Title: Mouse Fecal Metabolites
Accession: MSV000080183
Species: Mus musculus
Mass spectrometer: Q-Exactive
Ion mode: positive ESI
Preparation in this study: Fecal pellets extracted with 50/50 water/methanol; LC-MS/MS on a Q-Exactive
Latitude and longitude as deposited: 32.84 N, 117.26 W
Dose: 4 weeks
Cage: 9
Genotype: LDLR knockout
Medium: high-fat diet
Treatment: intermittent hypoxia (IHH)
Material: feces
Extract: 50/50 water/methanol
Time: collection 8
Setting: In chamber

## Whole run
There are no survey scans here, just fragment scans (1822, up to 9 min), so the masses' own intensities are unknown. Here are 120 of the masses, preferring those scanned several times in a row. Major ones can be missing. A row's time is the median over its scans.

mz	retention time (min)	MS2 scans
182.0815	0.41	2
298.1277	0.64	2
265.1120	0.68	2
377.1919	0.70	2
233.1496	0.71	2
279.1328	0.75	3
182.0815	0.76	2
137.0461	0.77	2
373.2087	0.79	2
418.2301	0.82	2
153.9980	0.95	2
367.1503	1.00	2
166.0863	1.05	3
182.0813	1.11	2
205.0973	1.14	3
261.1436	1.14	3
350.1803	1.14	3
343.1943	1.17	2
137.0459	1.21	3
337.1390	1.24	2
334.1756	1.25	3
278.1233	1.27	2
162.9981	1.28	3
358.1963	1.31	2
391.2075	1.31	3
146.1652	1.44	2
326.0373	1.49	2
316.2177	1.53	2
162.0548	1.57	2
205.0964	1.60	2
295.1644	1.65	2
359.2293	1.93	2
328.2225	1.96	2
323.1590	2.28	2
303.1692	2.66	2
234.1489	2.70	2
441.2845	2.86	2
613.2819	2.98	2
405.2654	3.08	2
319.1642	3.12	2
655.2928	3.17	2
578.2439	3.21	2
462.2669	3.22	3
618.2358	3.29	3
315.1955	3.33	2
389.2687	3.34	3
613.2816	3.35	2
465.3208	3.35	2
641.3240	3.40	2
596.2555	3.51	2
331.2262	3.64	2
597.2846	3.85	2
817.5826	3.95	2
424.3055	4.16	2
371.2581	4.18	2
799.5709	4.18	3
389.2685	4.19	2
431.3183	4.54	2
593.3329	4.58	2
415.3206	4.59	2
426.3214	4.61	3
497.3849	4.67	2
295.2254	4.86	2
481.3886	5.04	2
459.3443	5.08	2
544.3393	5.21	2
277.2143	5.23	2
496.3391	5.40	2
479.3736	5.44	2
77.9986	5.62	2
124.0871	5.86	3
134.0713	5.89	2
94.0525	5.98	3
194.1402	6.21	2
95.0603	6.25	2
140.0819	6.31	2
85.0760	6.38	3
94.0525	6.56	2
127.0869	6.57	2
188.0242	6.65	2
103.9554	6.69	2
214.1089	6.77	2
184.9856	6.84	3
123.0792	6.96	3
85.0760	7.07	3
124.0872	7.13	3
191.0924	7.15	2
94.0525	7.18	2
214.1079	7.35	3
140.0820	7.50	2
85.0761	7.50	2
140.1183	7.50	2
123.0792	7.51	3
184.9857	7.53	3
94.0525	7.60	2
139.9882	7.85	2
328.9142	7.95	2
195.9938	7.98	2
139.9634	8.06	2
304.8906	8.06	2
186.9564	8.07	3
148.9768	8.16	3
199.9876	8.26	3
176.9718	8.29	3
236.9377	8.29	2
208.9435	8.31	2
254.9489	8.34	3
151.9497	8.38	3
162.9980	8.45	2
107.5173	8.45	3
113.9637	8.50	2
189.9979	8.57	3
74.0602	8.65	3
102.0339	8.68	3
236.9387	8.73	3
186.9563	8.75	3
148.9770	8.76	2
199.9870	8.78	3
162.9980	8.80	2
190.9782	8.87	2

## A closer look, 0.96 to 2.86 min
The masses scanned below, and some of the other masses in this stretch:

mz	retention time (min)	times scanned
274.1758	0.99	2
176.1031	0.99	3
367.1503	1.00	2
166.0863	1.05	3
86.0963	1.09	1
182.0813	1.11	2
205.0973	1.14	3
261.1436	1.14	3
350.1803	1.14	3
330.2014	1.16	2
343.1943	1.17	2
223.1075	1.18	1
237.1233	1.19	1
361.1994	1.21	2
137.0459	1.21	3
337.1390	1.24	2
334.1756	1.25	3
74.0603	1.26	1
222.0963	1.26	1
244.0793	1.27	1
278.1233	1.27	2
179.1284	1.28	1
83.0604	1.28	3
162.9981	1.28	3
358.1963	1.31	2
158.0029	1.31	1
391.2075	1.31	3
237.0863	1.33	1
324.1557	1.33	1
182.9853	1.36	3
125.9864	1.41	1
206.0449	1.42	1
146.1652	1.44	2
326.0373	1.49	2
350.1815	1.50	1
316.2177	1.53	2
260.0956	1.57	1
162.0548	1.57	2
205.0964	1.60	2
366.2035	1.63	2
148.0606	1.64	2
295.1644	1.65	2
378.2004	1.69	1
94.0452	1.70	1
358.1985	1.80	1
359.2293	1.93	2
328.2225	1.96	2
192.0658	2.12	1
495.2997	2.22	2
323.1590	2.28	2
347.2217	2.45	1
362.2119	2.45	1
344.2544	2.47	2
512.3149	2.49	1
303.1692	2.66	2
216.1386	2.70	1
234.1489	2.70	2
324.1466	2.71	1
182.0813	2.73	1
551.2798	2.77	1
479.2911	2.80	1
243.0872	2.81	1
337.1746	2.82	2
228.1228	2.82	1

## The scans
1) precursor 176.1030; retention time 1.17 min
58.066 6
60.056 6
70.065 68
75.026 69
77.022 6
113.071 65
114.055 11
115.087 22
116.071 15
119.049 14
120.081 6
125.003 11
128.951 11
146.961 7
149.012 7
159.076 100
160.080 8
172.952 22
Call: Likely Citrulline, NC(=O)NCCCC(N)C(=O)O (C6H13N3O3, [M+H]+). Likely class: Carboxylic acids and derivatives.
Possible structures for C6H13N3O3 [M+H]+ (probability):
- 0.89 Citrulline, NC(=O)NCCCC(N)C(=O)O
- 0.11 other
Fragment ions:
- 58.066: C3H8N+
- 70.065: C4H8N+
- 113.071: C5H9N2O+ loss of CH5NO2
- 114.055: C5H8NO2+ loss of CH6N2O
- 115.087: C5H11N2O+ loss of CH3NO2
- 116.071: C5H10NO2+ (piece *CCCC(N)C(=O)O)
- 159.076: C6H11N2O3+ loss of NH3

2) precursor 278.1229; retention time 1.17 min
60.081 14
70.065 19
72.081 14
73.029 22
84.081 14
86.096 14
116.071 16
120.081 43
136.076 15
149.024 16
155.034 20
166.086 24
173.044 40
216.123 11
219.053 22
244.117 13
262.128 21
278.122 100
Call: Tentative composition C11H20NO7+.
Possible structures for C11H20NO7 [M]+ (probability):
- 0.15 C[N+](C)(C)CCOC(=O)CC(O)(CC(=O)O)C(=O)O
- 0.15 C[N+](C)(C)CCOC(=O)C(O)C(CC(=O)O)C(=O)O
- 0.14 C[N+](C)(C)CCOC(=O)CC(C(=O)O)C(O)C(=O)O
- 0.04 C[N+](C)(C)CCOC(=O)C(O)(CC(=O)O)CC(=O)O
- 0.52 other
Fragment ions:
- 60.081: C3H10N+
- 70.065: C4H8N+
- 72.081: C4H10N+
- 73.029: C3H5O2+
- 84.081: C5H10N+
- 86.096: C5H12N+
- 116.071: C5H10NO2+
- 120.081: C8H10N+
- 136.076: C8H10NO+
- 149.024: C8H5O3+
- 166.086: C9H12NO2+
- 173.044: C7H9O5+
- 216.123: C10H18NO4+ loss of CH2O3
- 278.122: precursor

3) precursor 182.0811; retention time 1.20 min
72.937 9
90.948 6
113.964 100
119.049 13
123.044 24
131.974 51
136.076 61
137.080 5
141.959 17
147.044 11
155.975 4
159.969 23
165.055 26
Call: The ion is C9H12NO3+. Some main peaks are unassigned, so the spectrum may be mixed.

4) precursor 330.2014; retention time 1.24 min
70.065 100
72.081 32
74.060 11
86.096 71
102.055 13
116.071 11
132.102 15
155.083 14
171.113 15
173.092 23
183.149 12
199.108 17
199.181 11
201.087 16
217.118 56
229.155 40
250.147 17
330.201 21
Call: Likely formula C15H27N3O5 ([M+H]+, ion C15H28N3O5+).
Fragment ions:
- 70.065: C4H8N+
- 72.081: C4H10N+
- 74.060: C3H8NO+
- 86.096: C5H12N+
- 102.055: C4H8NO2+
- 116.071: C5H10NO2+
- 132.102: C6H14NO2+
- 171.113: C8H15N2O2+
- 173.092: C7H13N2O3+
- 183.149: C10H19N2O+
- 199.108: C9H15N2O3+
- 199.181: C11H23N2O+
- 201.087: C8H13N2O4+
- 217.118: C9H17N2O4+
- 229.155: C11H21N2O3+
- 330.201: precursor

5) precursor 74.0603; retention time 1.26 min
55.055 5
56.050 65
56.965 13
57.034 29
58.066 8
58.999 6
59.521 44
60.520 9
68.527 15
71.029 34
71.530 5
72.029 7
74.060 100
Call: Likely formula C3H7NO ([M+H]+, ion C3H8NO+).

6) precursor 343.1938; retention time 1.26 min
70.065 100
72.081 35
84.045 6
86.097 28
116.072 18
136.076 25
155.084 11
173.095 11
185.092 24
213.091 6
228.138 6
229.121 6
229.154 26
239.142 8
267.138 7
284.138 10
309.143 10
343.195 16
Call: Small ions: 86.097 C5H12N+, 84.045 C4H6NO+, 72.081 C4H10N+, 70.065 C4H8N+. Commonly read as 86.097 (leucine or isoleucine immonium), 70.065 (proline immonium), though other structures fit.

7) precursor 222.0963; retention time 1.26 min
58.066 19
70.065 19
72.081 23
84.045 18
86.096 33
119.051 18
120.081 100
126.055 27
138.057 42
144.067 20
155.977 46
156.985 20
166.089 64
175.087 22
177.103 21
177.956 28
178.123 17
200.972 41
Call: Small ions: 120.081 C8H10N+, 86.096 C5H12N+, 84.045 C4H6NO+, 72.081 C4H10N+, 70.065 C4H8N+, 58.066 C3H8N+. Commonly read as 120.081 (phenylalanine immonium), 86.096 (leucine or isoleucine immonium), 84.045 (glutamate or glutamine fragment), though other structures fit.

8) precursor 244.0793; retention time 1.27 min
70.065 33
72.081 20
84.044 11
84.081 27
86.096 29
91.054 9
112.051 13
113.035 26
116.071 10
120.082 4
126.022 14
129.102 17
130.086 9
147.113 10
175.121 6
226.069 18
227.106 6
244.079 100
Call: Tentatively N-acetylglucosamine, CC(=O)NC1C(O)OC(CO)C(O)C1O or a related isomer (C8H15NO6, [M+Na]+). Another ion of the same compound would help confirm this.
Fragment ions:
- 70.065: C4H8N+
- 72.081: C4H10N+
- 84.044: C4H6NO+
- 84.081: C5H10N+
- 86.096: C5H12N+
- 91.054: C7H7+
- 116.071: C5H10NO2+
- 130.086: C6H12NO2+
- 226.069: C8H13NNaO5+ loss of H2O
- 244.079: precursor

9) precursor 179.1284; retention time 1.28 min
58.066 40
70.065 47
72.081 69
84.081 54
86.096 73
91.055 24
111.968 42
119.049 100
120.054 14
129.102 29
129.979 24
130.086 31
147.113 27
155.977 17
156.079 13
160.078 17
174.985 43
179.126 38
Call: Small ions: 86.096 C5H12N+, 84.081 C5H10N+, 72.081 C4H10N+, 70.065 C4H8N+, 58.066 C3H8N+. Commonly read as 86.096 (leucine or isoleucine immonium), 84.081 (lysine or pipecolate immonium), 70.065 (proline immonium), though other structures fit.

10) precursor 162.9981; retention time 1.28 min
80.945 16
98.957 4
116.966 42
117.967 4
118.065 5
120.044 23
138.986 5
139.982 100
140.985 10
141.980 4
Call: Reads as inorganic or metal-containing ion.

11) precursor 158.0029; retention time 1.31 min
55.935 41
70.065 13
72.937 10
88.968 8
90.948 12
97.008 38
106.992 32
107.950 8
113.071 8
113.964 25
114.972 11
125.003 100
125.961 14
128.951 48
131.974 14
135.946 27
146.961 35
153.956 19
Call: Reads as inorganic or metal-containing ion. This scan alone may not settle the call.

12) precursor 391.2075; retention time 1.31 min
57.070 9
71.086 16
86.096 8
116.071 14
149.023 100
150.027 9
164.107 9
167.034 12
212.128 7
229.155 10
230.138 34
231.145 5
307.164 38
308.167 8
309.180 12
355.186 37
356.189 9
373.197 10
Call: Likely formula C17H30N2O8 ([M+H]+, ion C17H31N2O8+). Likely class: Carboxylic acids and derivatives. This scan alone may not settle the call.
Fragment ions:
- 57.070: C4H9+
- 71.086: C5H11+
- 86.096: C5H12N+
- 116.071: C5H10NO2+
- 149.023: C8H5O3+
- 164.107: C10H14NO+
- 167.034: C8H7O4+
- 212.128: C11H18NO3+
- 229.155: C11H21N2O3+
- 230.138: C11H20NO4+
- 307.164: C16H23N2O4+
- 309.180: C16H25N2O4+
- 355.186: C17H27N2O6+ loss of 2 H2O
- 373.197: C17H29N2O7+ loss of H2O

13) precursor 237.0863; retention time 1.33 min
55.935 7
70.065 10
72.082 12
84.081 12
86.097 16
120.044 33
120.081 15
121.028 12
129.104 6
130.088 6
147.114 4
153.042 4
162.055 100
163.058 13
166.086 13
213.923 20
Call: Likely 2-[(4-acetamidobenzoyl)amino]acetic acid, CC(=O)Nc1ccc(C(=O)NCC(=O)O)cc1 (C11H12N2O4, [M+H]+). Likely class: Benzene and substituted derivatives.
Possible structures for C11H12N2O4 [M+H]+ (probability):
- 0.72 2-[(4-acetamidobenzoyl)amino]acetic acid, CC(=O)Nc1ccc(C(=O)NCC(=O)O)cc1
- 0.28 other
Fragment ions:
- 70.065: C4H8N+
- 84.081: C5H10N+
- 120.044: C7H6NO+
- 120.081: C8H10N+
- 121.028: C7H5O2+
- 162.055: C9H8NO2+ (piece *C(=O)c1ccc(NC(C)=O)cc1)
- 166.086: C9H12NO2+ loss of C2HNO2

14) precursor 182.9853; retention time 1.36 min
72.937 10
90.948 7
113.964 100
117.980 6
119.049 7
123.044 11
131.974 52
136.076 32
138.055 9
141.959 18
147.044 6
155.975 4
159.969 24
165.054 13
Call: Likely iron adduct ion: FeC5H7N2O2+.

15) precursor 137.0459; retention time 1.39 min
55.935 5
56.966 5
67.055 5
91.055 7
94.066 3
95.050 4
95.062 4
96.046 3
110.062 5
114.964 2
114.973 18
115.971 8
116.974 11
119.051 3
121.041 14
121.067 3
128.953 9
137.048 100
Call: Small ions: 67.055 C5H7+.

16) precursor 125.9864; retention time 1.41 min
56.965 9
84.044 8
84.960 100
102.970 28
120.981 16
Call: Likely calcium adduct ion: CaC3H4NO2+.

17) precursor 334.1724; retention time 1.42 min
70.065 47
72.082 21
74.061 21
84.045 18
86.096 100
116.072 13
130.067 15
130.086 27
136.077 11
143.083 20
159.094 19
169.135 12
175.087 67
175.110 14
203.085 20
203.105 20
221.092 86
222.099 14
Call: Small ions: 169.135 C9H17N2O+, 136.077 C8H10NO+, 86.096 C5H12N+, 84.045 C4H6NO+, 74.061 C3H8NO+, 72.082 C4H10N+, 70.065 C4H8N+. Commonly read as 86.096 (leucine or isoleucine immonium), 84.045 (glutamate or glutamine fragment), 70.065 (proline immonium), though other structures fit. Ranked ion formulas (unconfirmed): C12H24N5O6+, score 0.14.

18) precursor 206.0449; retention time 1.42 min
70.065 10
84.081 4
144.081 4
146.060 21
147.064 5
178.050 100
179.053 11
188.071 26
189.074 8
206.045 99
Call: Likely xanthurenic acid, O=C(O)c1cc(O)c2cccc(O)c2n1 (C10H7NO4, [M+H]+).
Possible structures for C10H7NO4 [M+H]+ (probability):
- 0.75 xanthurenic acid, O=C(O)c1cc(O)c2cccc(O)c2n1
- 0.25 other
Fragment ions:
- 178.050: C9H8NO3+ loss of CO
- 206.045: precursor

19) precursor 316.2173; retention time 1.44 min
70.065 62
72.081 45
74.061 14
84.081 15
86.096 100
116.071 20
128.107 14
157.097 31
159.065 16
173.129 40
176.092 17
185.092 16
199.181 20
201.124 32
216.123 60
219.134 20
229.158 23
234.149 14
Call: Small ions: 116.071 C5H10NO2+, 86.096 C5H12N+, 84.081 C5H10N+, 74.061 C3H8NO+, 72.081 C4H10N+, 70.065 C4H8N+. Commonly read as 86.096 (leucine or isoleucine immonium), 70.065 (proline immonium), though other structures fit.

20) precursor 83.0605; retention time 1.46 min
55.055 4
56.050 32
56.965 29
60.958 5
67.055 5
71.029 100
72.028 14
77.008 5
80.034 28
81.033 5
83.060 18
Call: Tentative composition C4H7N2+. This spectrum alone may not be enough to confirm it. Some main peaks are unassigned, so the spectrum may be mixed.

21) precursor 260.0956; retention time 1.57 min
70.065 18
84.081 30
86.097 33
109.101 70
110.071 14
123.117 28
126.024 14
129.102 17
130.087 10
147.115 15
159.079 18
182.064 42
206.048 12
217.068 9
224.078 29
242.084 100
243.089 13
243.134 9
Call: Mass differences fit H2O to 242.084. Small ions: 123.117 C9H15+, 109.101 C8H13+, 86.097 C5H12N+, 84.081 C5H10N+, 70.065 C4H8N+. Commonly read as 86.097 (leucine or isoleucine immonium), 84.081 (lysine or pipecolate immonium), 70.065 (proline immonium), though other structures fit. Ranked ion formulas (unconfirmed): C11H18NO4S+, score 0.19.

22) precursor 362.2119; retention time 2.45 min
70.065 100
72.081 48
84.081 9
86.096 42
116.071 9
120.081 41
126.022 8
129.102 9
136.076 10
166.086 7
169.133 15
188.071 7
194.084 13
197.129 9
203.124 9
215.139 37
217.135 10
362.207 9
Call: Tentative composition C16H32N3O4S+. This scan alone may not settle the call.
Possible structures for C16H31N3O4S [M+H]+ (probability):
- 0.07 Met-Ile-Val, CCC(C)C(NC(=O)C(N)CCSC)C(=O)NC(C(=O)O)C(C)C
- 0.06 Met-Leu-Val, CSCCC(N)C(=O)NC(CC(C)C)C(=O)NC(C(=O)O)C(C)C
- 0.87 other
Fragment ions:
- 70.065: C4H8N+
- 72.081: C4H10N+
- 84.081: C5H10N+
- 86.096: C5H12N+
- 116.071: C5H10NO2+
- 120.081: C8H10N+
- 126.022: C2H8NO3S+
- 129.102: C6H13N2O+
- 136.076: C8H10NO+
- 166.086: C9H12NO2+
- 169.133: C9H17N2O+
- 188.071: C11H10NO2+
- 194.084: C7H16NO3S+
- 197.129: C10H17N2O2+
- 215.139: C10H19N2O3+
- 217.135: C13H17N2O+
- 362.207: precursor

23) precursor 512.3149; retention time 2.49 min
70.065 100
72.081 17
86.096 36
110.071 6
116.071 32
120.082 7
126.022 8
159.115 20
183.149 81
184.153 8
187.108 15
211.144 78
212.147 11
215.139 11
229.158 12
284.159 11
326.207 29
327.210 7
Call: Small ions: 116.071 C5H10NO2+, 86.096 C5H12N+, 72.081 C4H10N+, 70.065 C4H8N+. Commonly read as 86.096 (leucine or isoleucine immonium), 70.065 (proline immonium), though other structures fit.

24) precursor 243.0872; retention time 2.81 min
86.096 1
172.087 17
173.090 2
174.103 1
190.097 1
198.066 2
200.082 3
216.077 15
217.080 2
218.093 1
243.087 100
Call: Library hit: lumichrome; C12H10N4O2; [M+H]+; Cc1cc2nc3nc(O)nc(O)c3nc2cc1C.
Fragment ions:
- 172.087: C10H10N3+ loss of C2HNO2
- 198.066: C11H8N3O+ loss of CH3NO
- 200.082: C11H10N3O+ loss of HNCO
- 216.077: C11H10N3O2+ loss of HCN
- 243.087: precursor

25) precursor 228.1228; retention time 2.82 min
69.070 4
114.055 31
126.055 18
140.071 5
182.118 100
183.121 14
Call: Likely formula C11H17NO4 ([M+H]+, ion C11H18NO4+). Likely class: Carboxylic acids and derivatives.
Possible structures for C11H17NO4 [M+H]+ (probability):
- 0.15 2-(2,6-dioxopiperidin-1-yl)-4-methylpentanoic acid, CC(C)CC(C(=O)O)N1C(=O)CCCC1=O
- 0.14 2-(2,6-dioxopiperidin-1-yl)-3-methylpentanoic acid, CCC(C)C(C(=O)O)N1C(=O)CCCC1=O
- 0.08 2-(2,6-dioxopiperidin-1-yl)hexanoic acid, CCCCC(C(=O)O)N1C(=O)CCCC1=O
- 0.63 other
Fragment ions:
- 69.070: C5H9+
- 114.055: C5H8NO2+
- 126.055: C6H8NO2+
- 140.071: C7H10NO2+ loss of C4H8O2
- 182.118: C10H16NO2+ loss of CH2O2

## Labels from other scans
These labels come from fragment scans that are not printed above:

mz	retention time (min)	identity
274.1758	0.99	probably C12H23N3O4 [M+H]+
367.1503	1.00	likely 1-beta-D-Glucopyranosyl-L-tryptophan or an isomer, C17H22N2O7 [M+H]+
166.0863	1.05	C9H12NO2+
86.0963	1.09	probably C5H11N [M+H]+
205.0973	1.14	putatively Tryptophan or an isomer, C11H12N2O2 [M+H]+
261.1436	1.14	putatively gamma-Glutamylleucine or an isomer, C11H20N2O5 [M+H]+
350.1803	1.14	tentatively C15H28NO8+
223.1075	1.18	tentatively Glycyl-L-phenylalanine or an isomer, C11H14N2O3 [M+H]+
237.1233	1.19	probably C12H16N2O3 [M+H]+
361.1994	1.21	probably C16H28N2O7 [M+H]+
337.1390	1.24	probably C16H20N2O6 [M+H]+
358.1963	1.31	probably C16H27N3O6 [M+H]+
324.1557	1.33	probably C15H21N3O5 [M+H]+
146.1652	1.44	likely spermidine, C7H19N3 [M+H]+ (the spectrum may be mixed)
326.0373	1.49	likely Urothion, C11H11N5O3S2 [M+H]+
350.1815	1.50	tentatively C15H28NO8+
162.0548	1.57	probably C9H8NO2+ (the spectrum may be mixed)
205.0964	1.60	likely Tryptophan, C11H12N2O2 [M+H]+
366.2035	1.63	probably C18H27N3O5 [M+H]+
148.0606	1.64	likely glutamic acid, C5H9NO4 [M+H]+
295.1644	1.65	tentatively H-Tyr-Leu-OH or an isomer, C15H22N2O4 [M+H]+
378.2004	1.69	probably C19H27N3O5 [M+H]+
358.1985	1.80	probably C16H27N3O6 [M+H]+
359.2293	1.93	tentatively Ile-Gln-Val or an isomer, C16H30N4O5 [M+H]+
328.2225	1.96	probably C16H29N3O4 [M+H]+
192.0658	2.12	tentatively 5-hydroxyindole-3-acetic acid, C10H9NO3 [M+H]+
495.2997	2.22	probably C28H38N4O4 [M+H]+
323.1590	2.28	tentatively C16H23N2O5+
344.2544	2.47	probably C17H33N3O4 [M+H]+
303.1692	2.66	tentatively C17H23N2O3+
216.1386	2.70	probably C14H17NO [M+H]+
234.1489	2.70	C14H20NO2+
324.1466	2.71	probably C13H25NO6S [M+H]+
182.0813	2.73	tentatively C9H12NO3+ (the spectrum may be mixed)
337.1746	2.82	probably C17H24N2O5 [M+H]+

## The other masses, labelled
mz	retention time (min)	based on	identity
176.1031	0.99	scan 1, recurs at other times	likely Citrulline, C6H13N3O3 [M+H]+ (perhaps background, or a peak's tail)
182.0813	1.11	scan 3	probably C9H12NO3+ (the spectrum may be mixed)
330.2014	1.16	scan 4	probably C15H27N3O5 [M+H]+
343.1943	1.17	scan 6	unknown
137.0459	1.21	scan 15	unknown
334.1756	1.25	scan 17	unknown
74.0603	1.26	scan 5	probably C3H7NO [M+H]+
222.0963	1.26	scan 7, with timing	probably [M+H]+ of the molecule that gives 244.0793 (tentatively N-acetylglucosamine or an isomer)
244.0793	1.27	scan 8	tentatively N-acetylglucosamine or an isomer, C8H15NO6 [M+Na]+
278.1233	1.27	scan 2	tentatively C11H20NO7+
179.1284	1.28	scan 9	unknown
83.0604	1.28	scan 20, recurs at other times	tentatively C4H7N2+ (the spectrum may be mixed) (perhaps background, or a peak's tail)
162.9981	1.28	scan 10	probably an inorganic or metal-containing ion
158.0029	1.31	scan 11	probably an inorganic or metal-containing ion
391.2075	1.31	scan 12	probably C17H30N2O8 [M+H]+
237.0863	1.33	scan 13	likely 2-[(4-acetamidobenzoyl)amino]acetic acid, C11H12N2O4 [M+H]+
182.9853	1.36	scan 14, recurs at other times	probably an iron adduct ion (perhaps background, or a peak's tail)
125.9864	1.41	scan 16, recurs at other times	probably a calcium adduct ion (perhaps background, or a peak's tail)
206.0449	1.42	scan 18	likely xanthurenic acid, C10H7NO4 [M+H]+
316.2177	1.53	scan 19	unknown
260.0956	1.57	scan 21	unknown
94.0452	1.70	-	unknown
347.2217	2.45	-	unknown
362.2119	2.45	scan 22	tentatively C16H32N3O4S+
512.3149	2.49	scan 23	unknown
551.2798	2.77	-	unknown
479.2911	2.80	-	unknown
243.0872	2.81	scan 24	putatively lumichrome, C12H10N4O2 [M+H]+
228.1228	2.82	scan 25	probably C11H17NO4 [M+H]+

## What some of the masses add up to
- At 1.27 min, 2 masses probably come from one molecule, tentatively N-acetylglucosamine or an isomer (C8H15NO6): 244.0793 [M+Na]+ and 222.0963 [M+H]+.